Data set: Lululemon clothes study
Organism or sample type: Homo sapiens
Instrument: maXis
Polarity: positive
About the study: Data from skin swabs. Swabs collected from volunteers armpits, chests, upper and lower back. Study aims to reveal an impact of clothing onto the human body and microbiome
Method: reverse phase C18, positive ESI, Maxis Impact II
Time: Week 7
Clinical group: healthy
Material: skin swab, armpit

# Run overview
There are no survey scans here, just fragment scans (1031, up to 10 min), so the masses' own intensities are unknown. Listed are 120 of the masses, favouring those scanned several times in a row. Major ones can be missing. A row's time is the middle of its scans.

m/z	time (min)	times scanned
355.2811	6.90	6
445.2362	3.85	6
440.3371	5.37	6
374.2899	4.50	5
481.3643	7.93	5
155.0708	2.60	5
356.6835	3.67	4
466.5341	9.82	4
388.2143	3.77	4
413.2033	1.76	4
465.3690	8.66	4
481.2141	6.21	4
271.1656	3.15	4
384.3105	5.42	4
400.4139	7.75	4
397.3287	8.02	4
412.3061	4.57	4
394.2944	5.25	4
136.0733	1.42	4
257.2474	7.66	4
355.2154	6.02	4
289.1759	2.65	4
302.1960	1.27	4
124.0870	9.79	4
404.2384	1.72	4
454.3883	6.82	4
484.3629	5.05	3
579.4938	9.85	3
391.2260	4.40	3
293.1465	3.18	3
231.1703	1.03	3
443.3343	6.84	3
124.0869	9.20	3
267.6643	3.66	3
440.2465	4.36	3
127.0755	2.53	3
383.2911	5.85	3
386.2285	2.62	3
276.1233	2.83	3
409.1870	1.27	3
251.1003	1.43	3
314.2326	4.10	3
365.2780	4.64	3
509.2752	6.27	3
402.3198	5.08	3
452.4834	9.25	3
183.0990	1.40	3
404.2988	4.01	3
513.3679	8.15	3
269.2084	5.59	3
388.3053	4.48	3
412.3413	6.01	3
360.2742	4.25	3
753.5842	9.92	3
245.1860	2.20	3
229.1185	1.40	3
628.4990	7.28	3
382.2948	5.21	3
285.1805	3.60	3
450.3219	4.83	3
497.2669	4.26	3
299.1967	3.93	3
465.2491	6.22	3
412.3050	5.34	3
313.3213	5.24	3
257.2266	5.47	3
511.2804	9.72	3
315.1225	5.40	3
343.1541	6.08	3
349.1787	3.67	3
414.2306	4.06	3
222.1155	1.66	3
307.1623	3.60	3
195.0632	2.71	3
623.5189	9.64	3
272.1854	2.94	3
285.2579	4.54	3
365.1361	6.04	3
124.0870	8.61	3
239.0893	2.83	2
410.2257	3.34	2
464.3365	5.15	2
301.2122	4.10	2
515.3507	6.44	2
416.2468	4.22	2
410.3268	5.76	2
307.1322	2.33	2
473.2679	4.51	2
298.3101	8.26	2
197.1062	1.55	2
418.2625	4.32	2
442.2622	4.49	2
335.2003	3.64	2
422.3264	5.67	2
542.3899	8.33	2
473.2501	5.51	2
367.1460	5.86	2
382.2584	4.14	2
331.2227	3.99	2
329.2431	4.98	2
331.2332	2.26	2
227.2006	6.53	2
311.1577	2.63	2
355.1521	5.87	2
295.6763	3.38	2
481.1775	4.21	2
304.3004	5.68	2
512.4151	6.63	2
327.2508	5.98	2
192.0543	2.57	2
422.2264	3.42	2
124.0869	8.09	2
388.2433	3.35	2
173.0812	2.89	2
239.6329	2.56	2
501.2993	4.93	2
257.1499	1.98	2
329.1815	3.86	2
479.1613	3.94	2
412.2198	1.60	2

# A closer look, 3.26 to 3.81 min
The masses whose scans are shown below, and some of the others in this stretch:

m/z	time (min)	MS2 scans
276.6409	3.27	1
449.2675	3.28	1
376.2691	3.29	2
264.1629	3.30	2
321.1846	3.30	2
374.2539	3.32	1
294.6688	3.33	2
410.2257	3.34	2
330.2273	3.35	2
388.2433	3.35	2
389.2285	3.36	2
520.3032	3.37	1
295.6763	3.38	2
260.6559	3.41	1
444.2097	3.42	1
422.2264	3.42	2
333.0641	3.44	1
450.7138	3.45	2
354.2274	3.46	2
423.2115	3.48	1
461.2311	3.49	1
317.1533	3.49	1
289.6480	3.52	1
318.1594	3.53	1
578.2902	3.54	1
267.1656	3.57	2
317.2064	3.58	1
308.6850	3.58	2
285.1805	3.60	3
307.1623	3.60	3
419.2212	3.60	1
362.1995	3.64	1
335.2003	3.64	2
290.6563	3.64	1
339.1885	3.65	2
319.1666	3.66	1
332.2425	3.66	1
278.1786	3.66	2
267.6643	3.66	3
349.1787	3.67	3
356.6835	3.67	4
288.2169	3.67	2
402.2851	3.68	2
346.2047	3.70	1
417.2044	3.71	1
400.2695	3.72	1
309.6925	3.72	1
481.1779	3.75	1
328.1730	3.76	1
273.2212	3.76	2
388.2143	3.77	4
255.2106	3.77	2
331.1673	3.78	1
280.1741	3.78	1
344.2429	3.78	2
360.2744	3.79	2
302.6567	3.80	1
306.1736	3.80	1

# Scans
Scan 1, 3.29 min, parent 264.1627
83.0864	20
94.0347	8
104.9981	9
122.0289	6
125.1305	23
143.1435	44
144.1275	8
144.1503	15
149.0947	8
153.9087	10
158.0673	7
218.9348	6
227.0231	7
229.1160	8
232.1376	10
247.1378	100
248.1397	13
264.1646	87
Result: Precursor loses NH3 to 247.1378. Small ions: 83.0864 C6H11+. Candidate ion formulas, none certain: C12H26NO3S+ 0.39. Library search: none.

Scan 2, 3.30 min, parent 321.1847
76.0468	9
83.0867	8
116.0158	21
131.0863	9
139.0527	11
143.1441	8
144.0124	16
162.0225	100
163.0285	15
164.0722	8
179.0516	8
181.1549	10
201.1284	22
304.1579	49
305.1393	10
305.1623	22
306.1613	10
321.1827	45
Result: Precursor loses NH3 to 304.1579. Candidate ion formulas, none certain: C14H29N2O4S+ 0.70. If right, neutral C14H28N2O4S, [M+H]+. Assuming C14H29N2O4S+: peaks explained: 304.1579 C14H26NO4S+, 162.0225 C5H8NO3S+, 144.0124 C5H6NO2S+, 143.1441 C9H19O+, 131.0863 C10H11+, 116.0158 C4H6NOS+, 83.0867 C6H11+. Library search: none.

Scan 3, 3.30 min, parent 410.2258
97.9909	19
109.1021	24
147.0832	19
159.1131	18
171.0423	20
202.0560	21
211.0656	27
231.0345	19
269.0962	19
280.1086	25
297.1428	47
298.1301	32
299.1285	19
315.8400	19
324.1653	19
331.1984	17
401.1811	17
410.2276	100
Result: C18H33N3NaO6+; most likely C18H33N3O6 as [M+Na]+. No structure assigned. This ion alone may not settle the call.
Assigned peaks:
410.2276 C18H33N3NaO6+ (precursor)
331.1984 C17H28N2NaO3+
298.1301 C14H20NO6+
109.1021 C8H13+

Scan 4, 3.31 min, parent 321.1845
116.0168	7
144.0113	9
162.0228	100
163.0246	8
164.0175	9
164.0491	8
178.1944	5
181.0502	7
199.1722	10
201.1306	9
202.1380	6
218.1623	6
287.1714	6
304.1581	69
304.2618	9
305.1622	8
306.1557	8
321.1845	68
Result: Precursor loses NH3 to 304.1581. Candidate ion formulas, none certain: C14H29N2O4S+ 0.61. If right, neutral C14H28N2O4S, [M+H]+. Assuming C14H29N2O4S+: peaks explained: 304.1581 C14H26NO4S+, 201.1306 C11H21OS+, 164.0175 C8H6NOS+, 162.0228 C5H8NO3S+, 144.0113 C5H6NO2S+, 116.0168 C4H6NOS+. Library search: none.

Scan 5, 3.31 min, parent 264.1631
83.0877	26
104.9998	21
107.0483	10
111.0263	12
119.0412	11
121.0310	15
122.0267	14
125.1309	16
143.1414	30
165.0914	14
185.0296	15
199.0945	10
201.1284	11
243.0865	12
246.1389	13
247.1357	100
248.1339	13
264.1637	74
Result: Precursor loses NH3 to 247.1357. Small ions: 125.1309 C9H17+. Candidate ion formulas, none certain: C12H26NO3S+ 0.32. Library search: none.

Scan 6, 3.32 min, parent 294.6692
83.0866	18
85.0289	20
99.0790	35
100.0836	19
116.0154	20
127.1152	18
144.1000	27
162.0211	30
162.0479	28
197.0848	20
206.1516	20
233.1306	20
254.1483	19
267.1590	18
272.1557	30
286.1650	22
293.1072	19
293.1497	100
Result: Small ions: 85.0289 C4H5O2+, 83.0866 C6H11+. Formula: undetermined. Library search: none.

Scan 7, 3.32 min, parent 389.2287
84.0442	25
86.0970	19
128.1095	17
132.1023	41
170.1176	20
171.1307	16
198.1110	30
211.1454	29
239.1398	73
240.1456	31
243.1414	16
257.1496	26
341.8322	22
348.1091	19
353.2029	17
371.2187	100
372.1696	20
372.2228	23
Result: Precursor loses H2O to 371.2187. Small ions: 86.0970 C5H12N+. Formula: undetermined. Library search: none.

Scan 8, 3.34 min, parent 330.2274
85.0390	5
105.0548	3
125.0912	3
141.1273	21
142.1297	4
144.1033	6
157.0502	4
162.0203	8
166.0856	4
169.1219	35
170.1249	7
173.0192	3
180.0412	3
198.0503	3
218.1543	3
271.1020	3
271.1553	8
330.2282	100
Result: Tentative composition C17H32NO5+. Likely class: Fatty Acyls.
Assigned peaks:
330.2282 C17H32NO5+ (precursor)
271.1553 C14H23O5+
218.1543 C14H20NO+
169.1219 C10H17O2+
166.0856 C9H12NO2+
157.0502 C7H9O4+
144.1033 C7H14NO2+
141.1273 C9H17O+
105.0548 C4H9O3+

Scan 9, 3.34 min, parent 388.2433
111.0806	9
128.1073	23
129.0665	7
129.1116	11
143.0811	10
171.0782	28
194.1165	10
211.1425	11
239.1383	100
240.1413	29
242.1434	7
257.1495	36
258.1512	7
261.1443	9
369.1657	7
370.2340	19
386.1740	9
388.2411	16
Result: Comes out with scan 3, and together they fit one molecule, C18H33N3O6, as [M+Na]+ there and [M+H]+ here. The ion is then C18H34N3O6+.
Assigned peaks:
388.2411 C18H34N3O6+ (precursor)
370.2340 C18H32N3O5+
261.1443 C11H21N2O5+
257.1495 C12H21N2O4+
239.1383 C12H19N2O3+
211.1425 C11H19N2O2+
194.1165 C11H16NO2+
171.0782 C7H11N2O3+
143.0811 C6H11N2O2+
129.0665 C5H9N2O2+
128.1073 C7H14NO+
111.0806 C7H11O+

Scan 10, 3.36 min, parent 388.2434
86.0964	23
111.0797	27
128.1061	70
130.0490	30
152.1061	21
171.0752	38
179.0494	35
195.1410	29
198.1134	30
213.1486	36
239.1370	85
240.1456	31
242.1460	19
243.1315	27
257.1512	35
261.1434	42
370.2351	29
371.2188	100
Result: Elutes with scan 3, and the two masses fit one molecule, C18H33N3O6, as [M+Na]+ there and [M+H]+ here. That would make the ion C18H34N3O6+.
Assigned peaks:
371.2188 C18H31N2O6+
370.2351 C18H32N3O5+
261.1434 C11H21N2O5+
243.1315 C11H19N2O4+
240.1456 C9H22NO6+
213.1486 C12H21O3+
198.1134 C10H16NO3+
179.0494 C13H7O+
171.0752 C7H11N2O3+
152.1061 C9H14NO+
130.0490 C5H8NO3+
128.1061 C7H14NO+
111.0797 C7H11O+
86.0964 C5H12N+

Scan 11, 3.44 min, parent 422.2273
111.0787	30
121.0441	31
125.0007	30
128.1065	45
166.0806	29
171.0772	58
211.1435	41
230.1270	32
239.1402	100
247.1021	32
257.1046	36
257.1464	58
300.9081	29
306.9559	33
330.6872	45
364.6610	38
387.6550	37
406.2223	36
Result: Formula: undetermined. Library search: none.

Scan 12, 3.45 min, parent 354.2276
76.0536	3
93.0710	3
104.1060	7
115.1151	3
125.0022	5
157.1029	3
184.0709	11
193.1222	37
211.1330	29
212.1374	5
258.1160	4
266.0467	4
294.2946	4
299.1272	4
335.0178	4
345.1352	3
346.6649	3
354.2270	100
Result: Tentative composition C19H32NO5+.
Assigned peaks:
354.2270 C19H32NO5+ (precursor)
211.1330 C12H19O3+
193.1222 C12H17O2+
157.1029 C12H13+
104.1060 C5H14NO+
93.0710 C7H9+

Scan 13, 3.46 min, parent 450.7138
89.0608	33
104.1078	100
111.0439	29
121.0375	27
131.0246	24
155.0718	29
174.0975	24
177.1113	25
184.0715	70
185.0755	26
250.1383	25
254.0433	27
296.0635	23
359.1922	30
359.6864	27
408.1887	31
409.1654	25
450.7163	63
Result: Small ions: 104.1078 C5H14NO+, 89.0608 C4H9O2+. Formula: undetermined. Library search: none.

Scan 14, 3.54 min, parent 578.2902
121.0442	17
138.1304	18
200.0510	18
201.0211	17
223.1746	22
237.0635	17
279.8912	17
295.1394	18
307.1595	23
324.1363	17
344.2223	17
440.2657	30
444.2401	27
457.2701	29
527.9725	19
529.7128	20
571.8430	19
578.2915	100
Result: C30H37FN7O4+ fits the precursor's mass; [M+H]+ of C30H36FN7O4. Structure not assigned.
Assigned peaks:
578.2915 C30H37FN7O4+ (precursor)
295.1394 C13H19N4O4+
121.0442 C8H6F+

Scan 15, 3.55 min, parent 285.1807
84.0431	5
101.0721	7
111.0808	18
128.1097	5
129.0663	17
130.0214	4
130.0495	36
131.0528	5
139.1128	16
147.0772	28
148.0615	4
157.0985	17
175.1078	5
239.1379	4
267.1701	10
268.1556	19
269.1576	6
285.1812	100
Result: C14H25N2O4+; most likely C14H24N2O4 as [M+H]+. No structure assigned. Likely class: Carboxylic acids and derivatives.
Assigned peaks:
285.1812 C14H25N2O4+ (precursor)
268.1556 C14H22NO4+
267.1701 C14H23N2O3+
239.1379 C12H19N2O3+
175.1078 C7H15N2O3+
157.0985 C7H13N2O2+
148.0615 C5H10NO4+
147.0772 C5H11N2O3+
139.1128 C9H15O+
130.0495 C5H8NO3+
129.0663 C5H9N2O2+
111.0808 C7H11O+
101.0721 C4H9N2O+
84.0431 C4H6NO+

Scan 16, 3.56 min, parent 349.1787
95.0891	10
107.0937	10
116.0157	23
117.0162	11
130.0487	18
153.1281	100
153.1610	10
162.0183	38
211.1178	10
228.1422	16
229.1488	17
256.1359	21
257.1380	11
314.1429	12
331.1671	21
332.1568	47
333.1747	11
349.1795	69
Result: Tentative composition C15H29N2O5S+.
Possible structures for C15H28N2O5S [M+H]+ (probability):
CCCCCCCC(O)CC(=O)NC(CS)C(=O)NCC(=O)O (in silico): 0.11
CCCCCCC(O)C(CC=O)SCC(N)C(=O)NCC(=O)O (in silico): 0.03
not listed: 0.86
Assigned peaks:
349.1795 C15H29N2O5S+ (precursor)
331.1671 C15H27N2O4S+
314.1429 C15H24NO4S+
257.1380 C13H21O5+
256.1359 C13H22NO2S+
228.1422 C12H22NOS+
153.1281 C10H17O+
130.0487 C5H8NO3+
116.0157 C4H6NOS+

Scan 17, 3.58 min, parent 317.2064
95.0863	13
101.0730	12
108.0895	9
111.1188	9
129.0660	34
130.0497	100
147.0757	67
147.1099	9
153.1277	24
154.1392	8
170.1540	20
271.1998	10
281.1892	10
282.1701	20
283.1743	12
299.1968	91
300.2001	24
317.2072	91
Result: C15H29N2O5+; most likely C15H28N2O5 as [M+H]+. No structure assigned. Likely class: Carboxylic acids and derivatives.
Possible structures for C15H28N2O5 [M+H]+ (probability):
3-hydroxydecanoyl glutamine, CCCCCCCC(O)CC(=O)NC(CCC(N)=O)C(=O)O (in silico): 0.09
NC(=O)CCC(NC(=O)CCCCCCCCCO)C(=O)O (in silico): 0.04
not listed: 0.87
Assigned peaks:
317.2072 C15H29N2O5+ (precursor)
299.1968 C15H27N2O4+
282.1701 C15H24NO4+
281.1892 C15H25N2O3+
271.1998 C14H27N2O3+
170.1540 C10H20NO+
153.1277 C10H17O+
147.0757 C5H11N2O3+
130.0497 C5H8NO3+
129.0660 C5H9N2O2+
111.1188 C8H15+
95.0863 C7H11+

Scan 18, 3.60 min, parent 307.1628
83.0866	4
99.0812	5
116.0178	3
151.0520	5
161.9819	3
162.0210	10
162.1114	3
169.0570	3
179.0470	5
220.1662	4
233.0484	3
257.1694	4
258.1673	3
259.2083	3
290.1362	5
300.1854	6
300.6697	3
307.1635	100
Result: Comes out with scan 15, and the two masses fit one molecule, C14H24N2O4, as [M+H]+ there and [M+Na]+ here. So this ion is probably C14H24N2NaO4+.

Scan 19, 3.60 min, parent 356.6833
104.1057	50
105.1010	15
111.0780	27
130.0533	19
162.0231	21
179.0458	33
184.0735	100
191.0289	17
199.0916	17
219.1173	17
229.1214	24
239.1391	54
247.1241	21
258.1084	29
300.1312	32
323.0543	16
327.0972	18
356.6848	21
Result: Small ions: 105.1010 C4H13N2O+, 104.1057 C5H14NO+. Formula: undetermined. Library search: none.

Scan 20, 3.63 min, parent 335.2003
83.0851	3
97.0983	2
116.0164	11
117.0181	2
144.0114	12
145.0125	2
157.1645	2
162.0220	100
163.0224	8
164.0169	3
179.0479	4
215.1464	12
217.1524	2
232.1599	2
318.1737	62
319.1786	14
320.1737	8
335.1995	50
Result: Tentative composition C15H31N2O4S+.
Assigned peaks:
335.1995 C15H31N2O4S+ (precursor)
318.1737 C15H28NO4S+
215.1464 C12H23OS+
162.0220 C5H8NO3S+
144.0114 C5H6NO2S+
116.0164 C4H6NOS+

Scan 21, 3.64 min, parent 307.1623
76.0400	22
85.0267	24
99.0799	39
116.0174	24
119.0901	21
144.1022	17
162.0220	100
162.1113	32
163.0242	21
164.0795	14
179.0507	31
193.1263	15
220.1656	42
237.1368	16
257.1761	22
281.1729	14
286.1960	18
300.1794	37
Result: Appears at about the same time as scan 15, and together they fit one molecule, C14H24N2O4, as [M+H]+ there and [M+Na]+ here. So this ion is probably C14H24N2NaO4+.

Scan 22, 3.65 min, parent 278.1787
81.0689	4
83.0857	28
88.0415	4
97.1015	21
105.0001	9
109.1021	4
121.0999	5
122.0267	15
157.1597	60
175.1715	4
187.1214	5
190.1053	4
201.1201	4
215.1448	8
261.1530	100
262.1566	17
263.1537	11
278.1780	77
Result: C13H28NO3S+; most likely C13H27NO3S as [M+H]+. No structure assigned. Likely class: Carboxylic acids and derivatives.
Possible structures for C13H27NO3S [M+H]+ (probability):
2-amino-3-(10-hydroxydecylsulfanyl)propanoic acid, NC(CSCCCCCCCCCCO)C(=O)O: 0.45
CCCCCCCC(CCO)SCC(N)C(=O)O (in silico): 0.03
NC(CS)C(=O)OCCCCCCCCCCO (in silico): 0.03
not listed: 0.49
Assigned peaks:
278.1780 C13H28NO3S+ (precursor)
261.1530 C13H25O3S+
215.1448 C12H23OS+
157.1597 C10H21O+
122.0267 C3H8NO2S+
121.0999 C9H13+
109.1021 C8H13+
105.0001 C3H5O2S+
97.1015 C7H13+
83.0857 C6H11+
81.0689 C6H9+

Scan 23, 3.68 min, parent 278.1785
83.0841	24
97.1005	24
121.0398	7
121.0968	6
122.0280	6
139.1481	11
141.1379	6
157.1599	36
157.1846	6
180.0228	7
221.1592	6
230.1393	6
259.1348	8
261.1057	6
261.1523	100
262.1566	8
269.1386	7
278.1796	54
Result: Ion formula C13H28NO3S+; adduct and structure open.
Assigned peaks:
278.1796 C13H28NO3S+ (precursor)
261.1523 C13H25O3S+
221.1592 C11H25O2S+
157.1599 C10H21O+
139.1481 C10H19+
122.0280 C3H8NO2S+
97.1005 C7H13+
83.0841 C6H11+

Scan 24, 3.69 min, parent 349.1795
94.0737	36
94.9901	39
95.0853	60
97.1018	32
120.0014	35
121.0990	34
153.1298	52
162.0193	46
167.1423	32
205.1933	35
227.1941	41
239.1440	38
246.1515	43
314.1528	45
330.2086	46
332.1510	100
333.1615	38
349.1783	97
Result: Tentative composition C15H29N2O5S+. A better scan would help confirm this.
Assigned peaks:
349.1783 C15H29N2O5S+ (precursor)
332.1510 C15H26NO5S+
205.1933 C10H25N2O2+
167.1423 C11H19O+
121.0990 C4H13N2O2+
97.1018 C7H13+
95.0853 C7H11+

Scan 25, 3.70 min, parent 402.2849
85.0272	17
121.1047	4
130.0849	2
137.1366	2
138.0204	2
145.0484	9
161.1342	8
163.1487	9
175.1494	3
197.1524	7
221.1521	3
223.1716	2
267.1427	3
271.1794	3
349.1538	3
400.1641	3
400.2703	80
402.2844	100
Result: Candidate ion formulas, none certain: C21H40NO6+ 0.53. Assuming C21H40NO6+: assigned ions: 221.1521 C14H21O2+, 197.1524 C12H21O2+, 175.1494 C13H19+, 163.1487 C12H19+, 161.1342 C12H17+, 145.0484 C6H9O4+, 85.0272 C4H5O2+. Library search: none.

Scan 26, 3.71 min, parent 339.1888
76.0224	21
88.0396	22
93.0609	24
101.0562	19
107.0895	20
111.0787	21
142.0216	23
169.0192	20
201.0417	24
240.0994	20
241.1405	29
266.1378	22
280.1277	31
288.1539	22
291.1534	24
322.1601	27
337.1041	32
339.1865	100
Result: Appears at about the same time as scan 17, and together they fit one molecule, C15H28N2O5, as [M+H]+ there and [M+Na]+ here. So this ion is probably C15H28N2NaO5+.

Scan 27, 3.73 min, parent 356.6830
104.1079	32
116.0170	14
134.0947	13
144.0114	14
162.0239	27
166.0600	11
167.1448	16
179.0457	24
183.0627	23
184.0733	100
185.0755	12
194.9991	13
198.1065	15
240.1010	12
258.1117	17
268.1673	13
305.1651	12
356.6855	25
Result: Small ions: 104.1079 C5H14NO+. Formula: undetermined. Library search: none.

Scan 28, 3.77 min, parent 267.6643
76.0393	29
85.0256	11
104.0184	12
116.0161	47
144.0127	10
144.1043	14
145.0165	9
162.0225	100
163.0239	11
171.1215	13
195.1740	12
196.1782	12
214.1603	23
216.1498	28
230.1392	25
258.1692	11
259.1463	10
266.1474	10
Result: Formula: undetermined. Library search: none.

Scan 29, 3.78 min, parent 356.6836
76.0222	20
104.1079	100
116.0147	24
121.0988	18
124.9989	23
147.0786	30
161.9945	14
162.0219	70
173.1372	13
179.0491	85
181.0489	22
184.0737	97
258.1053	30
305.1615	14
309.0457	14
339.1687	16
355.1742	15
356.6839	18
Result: Small ions: 104.1079 C5H14NO+. Formula: undetermined. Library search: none.

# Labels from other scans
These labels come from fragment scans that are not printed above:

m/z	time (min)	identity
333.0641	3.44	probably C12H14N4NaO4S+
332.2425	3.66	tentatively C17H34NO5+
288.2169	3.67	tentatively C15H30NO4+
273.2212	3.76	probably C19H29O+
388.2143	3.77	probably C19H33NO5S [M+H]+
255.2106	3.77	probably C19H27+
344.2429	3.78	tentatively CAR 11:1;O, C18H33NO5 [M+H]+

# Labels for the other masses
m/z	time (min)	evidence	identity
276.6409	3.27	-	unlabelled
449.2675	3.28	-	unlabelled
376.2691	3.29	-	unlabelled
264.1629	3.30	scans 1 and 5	unlabelled
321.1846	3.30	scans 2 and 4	unlabelled
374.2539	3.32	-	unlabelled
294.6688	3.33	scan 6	unlabelled
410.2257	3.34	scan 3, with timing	probably [M+Na]+ of the molecule that gives 388.2433 (C18H33N3O6)
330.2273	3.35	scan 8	tentatively C17H32NO5+
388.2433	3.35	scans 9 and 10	probably C18H33N3O6 [M+H]+
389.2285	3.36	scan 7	unlabelled
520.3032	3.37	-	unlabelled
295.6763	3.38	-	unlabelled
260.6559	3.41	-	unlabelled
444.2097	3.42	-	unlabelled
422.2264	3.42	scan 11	unlabelled
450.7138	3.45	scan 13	unlabelled
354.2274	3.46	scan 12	tentatively C19H32NO5+
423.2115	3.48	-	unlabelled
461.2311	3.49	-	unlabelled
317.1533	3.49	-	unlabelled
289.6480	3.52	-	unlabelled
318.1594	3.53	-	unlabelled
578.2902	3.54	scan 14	probably C30H36FN7O4 [M+H]+
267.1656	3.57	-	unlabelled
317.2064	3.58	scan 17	probably C15H28N2O5 [M+H]+
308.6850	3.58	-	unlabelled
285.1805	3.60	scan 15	probably C14H24N2O4 [M+H]+
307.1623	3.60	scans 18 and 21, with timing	probably [M+Na]+ of the molecule that gives 285.1805 (C14H24N2O4)
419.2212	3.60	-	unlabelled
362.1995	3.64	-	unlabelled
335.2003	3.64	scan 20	tentatively C15H31N2O4S+
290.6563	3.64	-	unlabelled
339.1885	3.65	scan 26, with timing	probably [M+Na]+ of the molecule that gives 317.2064 (C15H28N2O5)
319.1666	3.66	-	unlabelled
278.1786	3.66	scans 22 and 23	probably C13H27NO3S [M+H]+
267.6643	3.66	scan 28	unlabelled
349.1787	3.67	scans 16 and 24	tentatively C15H29N2O5S+
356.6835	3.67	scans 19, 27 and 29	unlabelled
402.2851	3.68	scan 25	unlabelled
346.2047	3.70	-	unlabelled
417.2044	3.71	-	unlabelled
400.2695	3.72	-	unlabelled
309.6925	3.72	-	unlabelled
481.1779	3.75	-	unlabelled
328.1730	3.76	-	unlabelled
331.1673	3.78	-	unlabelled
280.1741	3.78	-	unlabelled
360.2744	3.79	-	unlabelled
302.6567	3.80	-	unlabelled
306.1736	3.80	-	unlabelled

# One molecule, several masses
- At 3.35 min, 2 masses probably come from one molecule, C18H33N3O6: 388.2433 [M+H]+ and 410.2257 [M+Na]+.
- At 3.58 min, 2 masses probably come from one molecule, C15H28N2O5: 317.2064 [M+H]+ and 339.1885 [M+Na]+.
- At 3.60 min, 2 masses probably come from one molecule, C14H24N2O4: 285.1805 [M+H]+ and 307.1623 [M+Na]+.